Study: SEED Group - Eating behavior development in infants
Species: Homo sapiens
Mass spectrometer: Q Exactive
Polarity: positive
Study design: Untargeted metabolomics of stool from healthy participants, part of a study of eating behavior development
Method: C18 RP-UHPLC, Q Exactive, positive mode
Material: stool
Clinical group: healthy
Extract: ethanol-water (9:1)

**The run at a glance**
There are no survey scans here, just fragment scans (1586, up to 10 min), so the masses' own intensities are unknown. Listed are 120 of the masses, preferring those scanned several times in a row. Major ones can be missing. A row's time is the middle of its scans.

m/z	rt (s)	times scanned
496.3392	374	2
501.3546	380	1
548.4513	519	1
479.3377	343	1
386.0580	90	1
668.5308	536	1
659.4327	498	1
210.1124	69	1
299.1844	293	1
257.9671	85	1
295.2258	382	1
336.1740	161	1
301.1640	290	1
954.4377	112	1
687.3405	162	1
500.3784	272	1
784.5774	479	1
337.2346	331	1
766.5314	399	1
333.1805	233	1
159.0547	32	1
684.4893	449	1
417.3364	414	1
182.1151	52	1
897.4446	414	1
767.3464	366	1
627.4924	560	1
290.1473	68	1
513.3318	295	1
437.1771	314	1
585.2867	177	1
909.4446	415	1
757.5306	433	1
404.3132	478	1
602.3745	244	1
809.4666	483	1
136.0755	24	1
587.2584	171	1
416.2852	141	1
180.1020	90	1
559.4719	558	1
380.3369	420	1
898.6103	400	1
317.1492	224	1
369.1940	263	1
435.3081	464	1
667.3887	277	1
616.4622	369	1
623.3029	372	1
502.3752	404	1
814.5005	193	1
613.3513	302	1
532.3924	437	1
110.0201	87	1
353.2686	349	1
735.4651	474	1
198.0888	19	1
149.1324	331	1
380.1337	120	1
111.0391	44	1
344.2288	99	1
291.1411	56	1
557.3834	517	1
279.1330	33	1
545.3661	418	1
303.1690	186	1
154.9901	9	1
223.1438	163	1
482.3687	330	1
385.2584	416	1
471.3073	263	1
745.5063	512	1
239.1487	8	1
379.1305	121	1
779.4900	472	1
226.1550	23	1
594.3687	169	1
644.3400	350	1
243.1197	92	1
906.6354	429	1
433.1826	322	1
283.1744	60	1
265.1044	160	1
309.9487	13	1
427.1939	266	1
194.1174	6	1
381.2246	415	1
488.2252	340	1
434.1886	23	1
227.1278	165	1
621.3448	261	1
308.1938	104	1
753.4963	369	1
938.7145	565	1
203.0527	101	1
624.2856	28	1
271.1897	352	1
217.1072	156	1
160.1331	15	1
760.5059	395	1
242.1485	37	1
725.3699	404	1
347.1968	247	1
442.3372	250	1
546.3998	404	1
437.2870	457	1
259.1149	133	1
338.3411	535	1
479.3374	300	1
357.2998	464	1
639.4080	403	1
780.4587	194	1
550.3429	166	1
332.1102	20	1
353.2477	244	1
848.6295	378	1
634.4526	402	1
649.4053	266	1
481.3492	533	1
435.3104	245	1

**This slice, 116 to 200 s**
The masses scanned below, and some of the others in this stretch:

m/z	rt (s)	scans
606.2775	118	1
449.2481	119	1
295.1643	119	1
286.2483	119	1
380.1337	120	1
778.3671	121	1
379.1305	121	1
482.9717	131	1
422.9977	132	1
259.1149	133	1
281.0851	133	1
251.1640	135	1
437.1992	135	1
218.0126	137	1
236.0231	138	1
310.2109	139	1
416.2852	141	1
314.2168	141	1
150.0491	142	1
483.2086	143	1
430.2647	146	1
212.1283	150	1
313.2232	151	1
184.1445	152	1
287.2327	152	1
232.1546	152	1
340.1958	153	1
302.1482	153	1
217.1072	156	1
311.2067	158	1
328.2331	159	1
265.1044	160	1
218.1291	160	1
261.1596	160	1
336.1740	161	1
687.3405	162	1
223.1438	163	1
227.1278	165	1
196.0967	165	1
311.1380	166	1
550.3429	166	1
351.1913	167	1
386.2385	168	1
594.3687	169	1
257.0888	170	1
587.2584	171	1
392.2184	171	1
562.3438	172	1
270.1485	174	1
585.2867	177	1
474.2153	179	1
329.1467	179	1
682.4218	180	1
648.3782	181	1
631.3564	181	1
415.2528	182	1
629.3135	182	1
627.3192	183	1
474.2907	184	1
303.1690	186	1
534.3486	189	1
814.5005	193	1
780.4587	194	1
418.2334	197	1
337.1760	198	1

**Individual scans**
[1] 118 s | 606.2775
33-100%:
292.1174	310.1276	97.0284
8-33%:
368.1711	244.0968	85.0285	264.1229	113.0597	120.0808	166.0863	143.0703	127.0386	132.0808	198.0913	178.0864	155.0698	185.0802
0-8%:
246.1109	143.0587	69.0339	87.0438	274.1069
Candidate ion formulas, none certain: C27H44NO14+ 0.17; C31H41N3NaO8+ 0.09. By mass alone: 143.0703 C7H11O3+, 132.0808 C9H10N+, 120.0808 C8H10N+, 113.0597 C6H9O2+, 97.0284 C5H5O2+, 85.0285 C4H5O2+. Commonly read as 120.0808 (phenylalanine immonium), though other structures fit.

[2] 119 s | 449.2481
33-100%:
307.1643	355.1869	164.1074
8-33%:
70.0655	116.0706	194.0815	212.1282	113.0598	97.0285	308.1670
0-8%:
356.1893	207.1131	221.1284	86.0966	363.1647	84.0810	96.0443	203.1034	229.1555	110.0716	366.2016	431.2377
By mass alone: 164.1074 C10H14NO+, 116.0706 C5H10NO2+, 113.0598 C6H9O2+, 97.0285 C5H5O2+, 96.0443 C5H6NO+, 86.0966 C5H12N+, 84.0810 C5H10N+, 70.0655 C4H8N+. Commonly read as 70.0655 (proline immonium), though other structures fit.

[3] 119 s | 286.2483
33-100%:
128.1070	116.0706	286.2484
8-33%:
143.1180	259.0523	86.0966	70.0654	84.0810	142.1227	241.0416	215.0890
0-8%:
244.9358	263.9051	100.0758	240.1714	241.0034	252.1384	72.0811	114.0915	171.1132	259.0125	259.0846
Best ion formula, uncertain: C15H32N3O2+. This scan alone may not settle the call.
Annotated peaks: m/z 286.2484 C15H32N3O2+ (precursor); m/z 143.1180 C7H15N2O+; m/z 142.1227 C8H16NO+; m/z 128.1070 C7H14NO+; m/z 116.0706 C5H10NO2+; m/z 114.0915 C6H12NO+; m/z 100.0758 C5H10NO+; m/z 86.0966 C5H12N+; m/z 84.0810 C5H10N+; m/z 72.0811 C4H10N+; m/z 70.0654 C4H8N+

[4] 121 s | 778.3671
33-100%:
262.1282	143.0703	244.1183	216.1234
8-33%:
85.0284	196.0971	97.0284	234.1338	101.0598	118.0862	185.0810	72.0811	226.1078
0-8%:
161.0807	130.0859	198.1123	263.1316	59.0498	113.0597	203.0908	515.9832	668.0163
By mass alone: 143.0703 C7H11O3+, 118.0862 C5H12NO2+, 101.0598 C5H9O2+, 97.0284 C5H5O2+, 85.0284 C4H5O2+, 72.0811 C4H10N+.

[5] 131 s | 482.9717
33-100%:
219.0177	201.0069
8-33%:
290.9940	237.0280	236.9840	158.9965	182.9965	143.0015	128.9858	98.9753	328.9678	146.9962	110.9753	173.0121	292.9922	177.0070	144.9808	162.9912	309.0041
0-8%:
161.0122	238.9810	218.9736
Reads as metal adduct ion.

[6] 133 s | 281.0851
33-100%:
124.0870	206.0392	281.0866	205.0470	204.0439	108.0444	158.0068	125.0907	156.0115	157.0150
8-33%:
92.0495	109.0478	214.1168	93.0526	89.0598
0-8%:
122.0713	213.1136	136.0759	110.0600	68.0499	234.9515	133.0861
By mass alone: 124.0870 C6H10N3+, 122.0713 C6H8N3+, 89.0598 C4H9O2+.

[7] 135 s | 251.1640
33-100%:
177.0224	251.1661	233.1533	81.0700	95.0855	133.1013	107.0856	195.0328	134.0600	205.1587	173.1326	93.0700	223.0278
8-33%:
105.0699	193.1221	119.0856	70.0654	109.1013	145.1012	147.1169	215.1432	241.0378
Mass differences fit H2O to 233.1533, 2 H2O to 215.1432, CH2O2 to 205.1587. By mass alone: 173.1326 C13H17+, 147.1169 C11H15+, 145.1012 C11H13+, 119.0856 C9H11+, 109.1013 C8H13+, 107.0856 C8H11+, 105.0699 C8H9+, 95.0855 C7H11+, 93.0700 C7H9+, 81.0700 C6H9+, 70.0654 C4H8N+. Commonly read as 70.0654 (proline immonium), though other structures fit.

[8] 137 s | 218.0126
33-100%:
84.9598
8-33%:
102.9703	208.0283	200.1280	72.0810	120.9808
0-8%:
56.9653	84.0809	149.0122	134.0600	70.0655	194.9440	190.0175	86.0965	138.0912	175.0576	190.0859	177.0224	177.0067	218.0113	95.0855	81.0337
Reads as inorganic or metal-containing ion.

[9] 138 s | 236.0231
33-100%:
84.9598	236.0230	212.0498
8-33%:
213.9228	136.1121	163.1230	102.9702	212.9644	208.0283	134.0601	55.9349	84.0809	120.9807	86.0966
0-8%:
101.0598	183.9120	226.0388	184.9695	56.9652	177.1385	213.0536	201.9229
Mass differences fit CO to 208.0283. By mass alone: 101.0598 C5H9O2+, 84.0809 C5H10N+.

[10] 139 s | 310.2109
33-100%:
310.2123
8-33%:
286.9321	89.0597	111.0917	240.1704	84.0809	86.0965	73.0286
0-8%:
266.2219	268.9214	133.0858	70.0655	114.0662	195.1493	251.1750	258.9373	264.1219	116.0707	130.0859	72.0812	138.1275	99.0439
Mass differences fit CO2 to 266.2219. By mass alone: 138.1275 C9H16N+, 116.0707 C5H10NO2+, 114.0662 C4H8N3O+, 111.0917 C6H11N2+, 99.0439 C5H7O2+, 89.0597 C4H9O2+, 86.0965 C5H12N+, 84.0809 C5H10N+, 73.0286 C3H5O2+, 72.0812 C4H10N+, 70.0655 C4H8N+. Commonly read as 89.0597 (polyethylene glycol unit), 86.0965 (leucine or isoleucine immonium), 84.0809 (lysine or pipecolate immonium), though other structures fit.

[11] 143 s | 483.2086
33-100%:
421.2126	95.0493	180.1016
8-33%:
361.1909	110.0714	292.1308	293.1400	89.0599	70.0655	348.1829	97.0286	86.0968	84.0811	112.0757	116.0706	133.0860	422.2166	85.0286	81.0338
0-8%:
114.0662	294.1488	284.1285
By mass alone: 116.0706 C5H10NO2+, 114.0662 C4H8N3O+, 112.0757 C6H10NO+, 110.0714 C5H8N3+, 97.0286 C5H5O2+, 95.0493 C6H7O+, 89.0599 C4H9O2+, 86.0968 C5H12N+, 85.0286 C4H5O2+, 84.0811 C5H10N+, 81.0338 C5H5O+, 70.0655 C4H8N+. Commonly read as 110.0714 (histidine immonium), 89.0599 (polyethylene glycol unit), 70.0655 (proline immonium), though other structures fit.

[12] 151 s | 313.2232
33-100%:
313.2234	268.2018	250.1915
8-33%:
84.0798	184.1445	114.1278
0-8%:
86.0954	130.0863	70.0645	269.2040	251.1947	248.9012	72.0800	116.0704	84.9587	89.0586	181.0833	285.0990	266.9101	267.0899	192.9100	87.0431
Best ion formula, uncertain: C15H29N4O3+.
Annotated peaks: m/z 313.2234 C15H29N4O3+ (precursor); m/z 268.2018 C14H26N3O2+ (CH3NO lost); m/z 250.1915 C14H24N3O+ (CH5NO2 lost); m/z 184.1445 C9H18N3O+; m/z 130.0863 C6H12NO2+; m/z 116.0704 C5H10NO2+; m/z 114.1278 C7H16N+; m/z 86.0954 C5H12N+; m/z 84.0798 C5H10N+; m/z 72.0800 C4H10N+; m/z 70.0645 C4H8N+

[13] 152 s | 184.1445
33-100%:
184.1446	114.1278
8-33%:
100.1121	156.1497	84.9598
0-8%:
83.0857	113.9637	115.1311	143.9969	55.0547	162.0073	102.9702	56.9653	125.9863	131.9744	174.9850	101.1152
Best ion formula, uncertain: C9H18N3O+.
Annotated peaks: m/z 184.1446 C9H18N3O+ (precursor); m/z 156.1497 C8H18N3+ (CO lost); m/z 114.1278 C7H16N+ (C2H2N2O lost); m/z 100.1121 C6H14N+ (C3H4N2O lost); m/z 83.0857 C6H11+
Structure candidates for C9H17N3O [M+H]+, most likely first: CCCCCC1C(=O)N=C(N)N1C (in silico): 12%; other: 88%

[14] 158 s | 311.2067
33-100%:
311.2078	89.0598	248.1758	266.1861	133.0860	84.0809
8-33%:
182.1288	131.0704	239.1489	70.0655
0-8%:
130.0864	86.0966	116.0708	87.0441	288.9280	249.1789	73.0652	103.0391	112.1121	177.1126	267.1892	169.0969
Candidate ion formulas, none certain: C15H27N4O3+ 0.77. Assuming C15H27N4O3+: peaks explained: 266.1861 C14H24N3O2+, 248.1758 C14H22N3O+, 182.1288 C9H16N3O+, 131.0704 C6H11O3+, 130.0864 C6H12NO2+, 116.0708 C5H10NO2+, 112.1121 C7H14N+, 103.0391 C4H7O3+, 87.0441 C4H7O2+, 86.0966 C5H12N+, 84.0809 C5H10N+, 73.0652 C4H9O+, 70.0655 C4H8N+. Mass differences fit CH3NO to 266.1861.

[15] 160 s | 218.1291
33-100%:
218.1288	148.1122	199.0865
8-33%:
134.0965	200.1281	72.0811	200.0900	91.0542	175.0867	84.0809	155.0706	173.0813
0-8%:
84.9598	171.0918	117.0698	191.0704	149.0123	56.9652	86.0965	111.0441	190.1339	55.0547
Best ion formula, uncertain: C12H16N3O+. This spectrum alone may not be enough to confirm it.
Annotated peaks: m/z 218.1288 C12H16N3O+ (precursor); m/z 190.1339 C11H16N3+ (CO lost); m/z 175.0867 C10H11N2O+ (C2H5N lost); m/z 171.0918 C11H11N2+ (CH5NO lost); m/z 148.1122 C10H14N+ (C2H2N2O lost); m/z 134.0965 C9H12N+ (C3H4N2O lost); m/z 117.0698 C9H9+; m/z 91.0542 C7H7+; m/z 86.0965 C5H12N+; m/z 84.0809 C5H10N+; m/z 72.0811 C4H10N+; m/z 55.0547 C4H7+

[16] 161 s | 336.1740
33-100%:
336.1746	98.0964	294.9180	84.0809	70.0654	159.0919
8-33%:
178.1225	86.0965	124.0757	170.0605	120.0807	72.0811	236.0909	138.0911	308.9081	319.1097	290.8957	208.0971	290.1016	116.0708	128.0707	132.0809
Tentatively naratriptan, CNS(=O)(=O)CCc1ccc2[nH]cc(C3CCN(C)CC3)c2c1 (C17H25N3O2S, [M+H]+). Likely class: Indoles and derivatives.
Annotated peaks: m/z 336.1746 C17H26N3O2S+ (precursor); m/z 178.1225 C11H16NO+; m/z 170.0605 C11H8NO+; m/z 159.0919 C10H11N2+; m/z 138.0911 C8H12NO+; m/z 132.0809 C9H10N+; m/z 128.0707 C6H10NO2+; m/z 124.0757 C7H10NO+; m/z 120.0807 C8H10N+; m/z 116.0708 C5H10NO2+; m/z 98.0964 C6H12N+; m/z 86.0965 C5H12N+; m/z 84.0809 C5H10N+; m/z 72.0811 C4H10N+; m/z 70.0654 C4H8N+
Structure candidates for C17H25N3O2S [M+H]+, most likely first: naratriptan, CNS(=O)(=O)CCc1ccc2[nH]cc(C3CCN(C)CC3)c2c1: 56%; other: 44%

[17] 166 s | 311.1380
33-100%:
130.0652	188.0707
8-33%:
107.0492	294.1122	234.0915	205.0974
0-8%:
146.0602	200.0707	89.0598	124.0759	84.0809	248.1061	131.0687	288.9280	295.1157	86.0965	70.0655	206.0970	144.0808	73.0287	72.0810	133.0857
Tentatively O=C(O)C(Cc1c[nH]c2ccccc12)NCc1ccc(O)cc1 or a related isomer (C18H18N2O3, [M+H]+).
Annotated peaks: m/z 294.1122 C18H16NO3+ (NH3 lost); m/z 234.0915 C16H12NO+ (C2H7NO2 lost); m/z 205.0974 C11H13N2O2+; m/z 200.0707 C12H10NO2+; m/z 188.0707 C11H10NO2+; m/z 146.0602 C9H8NO+; m/z 130.0652 C9H8N+; m/z 124.0759 C7H10NO+; m/z 107.0492 C7H7O+
Structure candidates for C18H18N2O3 [M+H]+, most likely first: O=C(O)C(Cc1c[nH]c2ccccc12)NCc1ccc(O)cc1: 31%; other: 69%

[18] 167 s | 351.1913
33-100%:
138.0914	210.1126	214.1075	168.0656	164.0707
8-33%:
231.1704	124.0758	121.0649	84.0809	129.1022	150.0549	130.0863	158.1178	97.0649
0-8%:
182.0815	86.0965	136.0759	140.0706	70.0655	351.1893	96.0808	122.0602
Candidate ion formulas, none certain: C18H27N2O5+ 0.73. If right, neutral C18H26N2O5, [M+H]+. Assuming C18H27N2O5+: fragment formulas: 231.1704 C11H23N2O3+, 214.1075 C10H16NO4+, 210.1126 C11H16NO3+, 182.0815 C9H12NO3+, 168.0656 C8H10NO3+, 164.0707 C9H10NO2+, 158.1178 C8H16NO2+, 150.0549 C8H8NO2+, 140.0706 C7H10NO2+, 138.0914 C8H12NO+, 136.0759 C8H10NO+, 130.0863 C6H12NO2+, 129.1022 C6H13N2O+, 124.0758 C7H10NO+, 122.0602 C7H8NO+, 121.0649 C8H9O+, 97.0649 C6H9O+, 96.0808 C6H10N+, 86.0965 C5H12N+, 84.0809 C5H10N+, 70.0655 C4H8N+.

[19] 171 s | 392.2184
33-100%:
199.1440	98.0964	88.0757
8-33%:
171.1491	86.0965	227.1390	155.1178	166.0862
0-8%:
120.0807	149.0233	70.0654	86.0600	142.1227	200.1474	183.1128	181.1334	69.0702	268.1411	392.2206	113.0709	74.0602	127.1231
Best ion formula, uncertain: C20H30N3O5+.
Annotated peaks: m/z 392.2206 C20H30N3O5+ (precursor); m/z 227.1390 C11H19N2O3+; m/z 199.1440 C10H19N2O2+; m/z 171.1491 C9H19N2O+; m/z 166.0862 C9H12NO2+; m/z 155.1178 C8H15N2O+; m/z 149.0233 C8H5O3+; m/z 142.1227 C8H16NO+; m/z 120.0807 C8H10N+; m/z 98.0964 C6H12N+; m/z 88.0757 C4H10NO+; m/z 86.0965 C5H12N+; m/z 86.0600 C4H8NO+; m/z 70.0654 C4H8N+

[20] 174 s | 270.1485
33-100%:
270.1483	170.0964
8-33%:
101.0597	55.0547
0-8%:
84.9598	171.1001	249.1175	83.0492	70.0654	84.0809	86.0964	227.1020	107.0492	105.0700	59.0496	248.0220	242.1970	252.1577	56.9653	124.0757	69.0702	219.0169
Ion C17H20NO2+, likely [M]+ of C17H20NO2; structure open.
Annotated peaks: m/z 270.1483 C17H20NO2+ (precursor); m/z 170.0964 C12H12N+; m/z 101.0597 C5H9O2+; m/z 86.0964 C5H12N+; m/z 84.0809 C5H10N+; m/z 83.0492 C5H7O+; m/z 70.0654 C4H8N+; m/z 55.0547 C4H7+
Structure candidates for C17H20NO2 [M]+, most likely first: O=C(O)CCCC[n+]1ccc(Cc2ccccc2)cc1 (in silico): 9%; O=C(O)CCCC[n+]1cccc(Cc2ccccc2)c1 (in silico): 8%; other: 83%

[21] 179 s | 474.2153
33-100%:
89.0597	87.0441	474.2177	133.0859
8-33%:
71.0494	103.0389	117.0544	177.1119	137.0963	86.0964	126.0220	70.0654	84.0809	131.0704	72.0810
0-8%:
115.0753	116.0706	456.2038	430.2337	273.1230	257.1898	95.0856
Candidate ion formulas, none certain: C22H36NO8S+ 0.60. Assuming C22H36NO8S+: peaks explained: 456.2038 C22H34NO7S+, 257.1898 C18H25O+, 177.1119 C8H17O4+, 137.0963 C9H13O+, 131.0704 C6H11O3+, 126.0220 C2H8NO3S+, 117.0544 C5H9O3+, 116.0706 C5H10NO2+, 115.0753 C6H11O2+, 103.0389 C4H7O3+, 95.0856 C7H11+, 89.0597 C4H9O2+, 87.0441 C4H7O2+, 86.0964 C5H12N+, 84.0809 C5H10N+, 72.0810 C4H10N+, 71.0494 C4H7O+, 70.0654 C4H8N+.

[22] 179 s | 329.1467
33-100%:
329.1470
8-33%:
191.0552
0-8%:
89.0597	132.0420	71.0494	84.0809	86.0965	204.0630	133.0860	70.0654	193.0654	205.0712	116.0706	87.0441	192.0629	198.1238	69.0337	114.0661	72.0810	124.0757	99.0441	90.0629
Ion C16H22N2NaO4+, likely [M+Na]+ of C16H22N2O4; structure open. This scan alone may not settle the call.
Annotated peaks: m/z 329.1470 C16H22N2NaO4+ (precursor); m/z 205.0712 C9H12NNaO3+•; m/z 204.0630 C9H11NNaO3+; m/z 193.0654 C14H9O+; m/z 192.0629 C8H11NNaO3+; m/z 191.0552 C8H10NNaO3+•; m/z 132.0420 C6H7NNaO+; m/z 124.0757 C7H10NO+; m/z 116.0706 C5H10NO2+; m/z 99.0441 C5H7O2+; m/z 87.0441 C4H7O2+; m/z 86.0965 C5H12N+; m/z 84.0809 C5H10N+; m/z 72.0810 C4H10N+; m/z 71.0494 C4H7O+; m/z 70.0654 C4H8N+; m/z 69.0337 C4H5O+

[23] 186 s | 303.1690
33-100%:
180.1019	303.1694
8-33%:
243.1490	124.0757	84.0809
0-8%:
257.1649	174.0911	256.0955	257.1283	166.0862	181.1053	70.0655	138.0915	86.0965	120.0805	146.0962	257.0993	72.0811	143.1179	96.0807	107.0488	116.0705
Best ion formula, uncertain: C17H23N2O3+.
Annotated peaks: m/z 303.1694 C17H23N2O3+ (precursor); m/z 257.1649 C16H21N2O+ (CH2O2 lost); m/z 257.1283 C15H17N2O2+ (C2H6O lost); m/z 243.1490 C15H19N2O+ (C2H4O2 lost); m/z 180.1019 C10H14NO2+; m/z 174.0911 C11H12NO+; m/z 166.0862 C9H12NO2+; m/z 138.0915 C8H12NO+; m/z 124.0757 C7H10NO+; m/z 84.0809 C5H10N+; m/z 70.0655 C4H8N+

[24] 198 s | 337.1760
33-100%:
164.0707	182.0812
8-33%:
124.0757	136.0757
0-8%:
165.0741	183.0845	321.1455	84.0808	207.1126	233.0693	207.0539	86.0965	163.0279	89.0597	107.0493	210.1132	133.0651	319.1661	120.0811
Best ion formula, uncertain: C17H25N2O5+. This ion alone may not settle the call.
Annotated peaks: m/z 182.0812 C9H12NO3+; m/z 164.0707 C9H10NO2+; m/z 136.0757 C8H10NO+; m/z 124.0757 C7H10NO+

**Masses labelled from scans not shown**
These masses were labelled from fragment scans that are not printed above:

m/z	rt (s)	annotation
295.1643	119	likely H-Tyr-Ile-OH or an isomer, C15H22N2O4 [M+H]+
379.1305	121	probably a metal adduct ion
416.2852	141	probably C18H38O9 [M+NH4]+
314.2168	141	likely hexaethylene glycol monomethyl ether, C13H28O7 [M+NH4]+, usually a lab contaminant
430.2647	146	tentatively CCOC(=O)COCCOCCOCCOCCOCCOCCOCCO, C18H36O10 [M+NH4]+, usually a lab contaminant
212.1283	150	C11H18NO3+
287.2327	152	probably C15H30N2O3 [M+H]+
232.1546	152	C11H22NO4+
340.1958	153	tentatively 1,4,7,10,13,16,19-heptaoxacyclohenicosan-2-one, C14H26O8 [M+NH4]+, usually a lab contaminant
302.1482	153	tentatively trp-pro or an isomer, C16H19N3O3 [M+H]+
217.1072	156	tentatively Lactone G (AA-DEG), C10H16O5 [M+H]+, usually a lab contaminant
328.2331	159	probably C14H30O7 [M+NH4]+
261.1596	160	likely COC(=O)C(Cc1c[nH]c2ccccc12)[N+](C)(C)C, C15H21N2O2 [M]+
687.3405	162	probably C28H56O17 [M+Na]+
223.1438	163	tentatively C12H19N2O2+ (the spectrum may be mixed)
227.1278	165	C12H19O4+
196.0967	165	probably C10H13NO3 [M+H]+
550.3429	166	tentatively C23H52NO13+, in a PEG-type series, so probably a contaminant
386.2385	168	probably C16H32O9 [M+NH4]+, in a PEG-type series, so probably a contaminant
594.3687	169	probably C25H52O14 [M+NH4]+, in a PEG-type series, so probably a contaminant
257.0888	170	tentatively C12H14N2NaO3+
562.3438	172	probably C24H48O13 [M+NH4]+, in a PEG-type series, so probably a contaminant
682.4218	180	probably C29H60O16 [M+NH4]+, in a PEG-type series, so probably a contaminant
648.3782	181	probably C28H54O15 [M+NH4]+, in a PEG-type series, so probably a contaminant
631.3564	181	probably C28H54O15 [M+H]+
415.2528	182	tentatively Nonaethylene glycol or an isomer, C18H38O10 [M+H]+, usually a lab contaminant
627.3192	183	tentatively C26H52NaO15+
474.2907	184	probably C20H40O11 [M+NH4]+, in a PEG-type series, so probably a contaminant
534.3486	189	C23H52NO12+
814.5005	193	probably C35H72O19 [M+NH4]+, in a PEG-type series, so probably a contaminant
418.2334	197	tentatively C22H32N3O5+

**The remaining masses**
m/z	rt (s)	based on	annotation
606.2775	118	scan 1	unknown
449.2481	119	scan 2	unknown
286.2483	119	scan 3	tentatively C15H32N3O2+
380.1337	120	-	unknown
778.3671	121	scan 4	unknown
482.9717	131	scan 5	probably a metal adduct ion
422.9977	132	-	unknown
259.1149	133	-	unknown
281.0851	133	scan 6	unknown
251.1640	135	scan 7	unknown
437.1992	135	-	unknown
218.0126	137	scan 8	probably an inorganic or metal-containing ion
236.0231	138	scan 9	unknown
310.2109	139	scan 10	unknown
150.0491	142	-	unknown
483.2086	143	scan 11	unknown
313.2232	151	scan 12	tentatively C15H29N4O3+
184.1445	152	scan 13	tentatively C9H18N3O+
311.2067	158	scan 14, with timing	probably [M+H]+ of the molecule that gives 328.2331 (C14H30O7)
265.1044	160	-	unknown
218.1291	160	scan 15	tentatively C12H16N3O+
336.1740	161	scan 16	tentatively naratriptan, C17H25N3O2S [M+H]+
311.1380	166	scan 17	tentatively O=C(O)C(Cc1c[nH]c2ccccc12)NCc1ccc(O)cc1 or an isomer, C18H18N2O3 [M+H]+
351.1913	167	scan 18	unknown
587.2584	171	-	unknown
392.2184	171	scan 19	tentatively C20H30N3O5+
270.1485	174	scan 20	probably C17H20NO2 [M]+
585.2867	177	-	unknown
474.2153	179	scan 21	unknown
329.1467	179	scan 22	probably C16H22N2O4 [M+Na]+
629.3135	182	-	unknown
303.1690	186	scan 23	tentatively C17H23N2O3+
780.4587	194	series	likely a PEG-type polymer or detergent, in a series 44.026 Da apart in neutral mass
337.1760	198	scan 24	tentatively C17H25N2O5+

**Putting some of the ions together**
- At 159 s, 2 masses probably come from one molecule, C14H30O7: 328.2331 [M+NH4]+ and 311.2067 [M+H]+.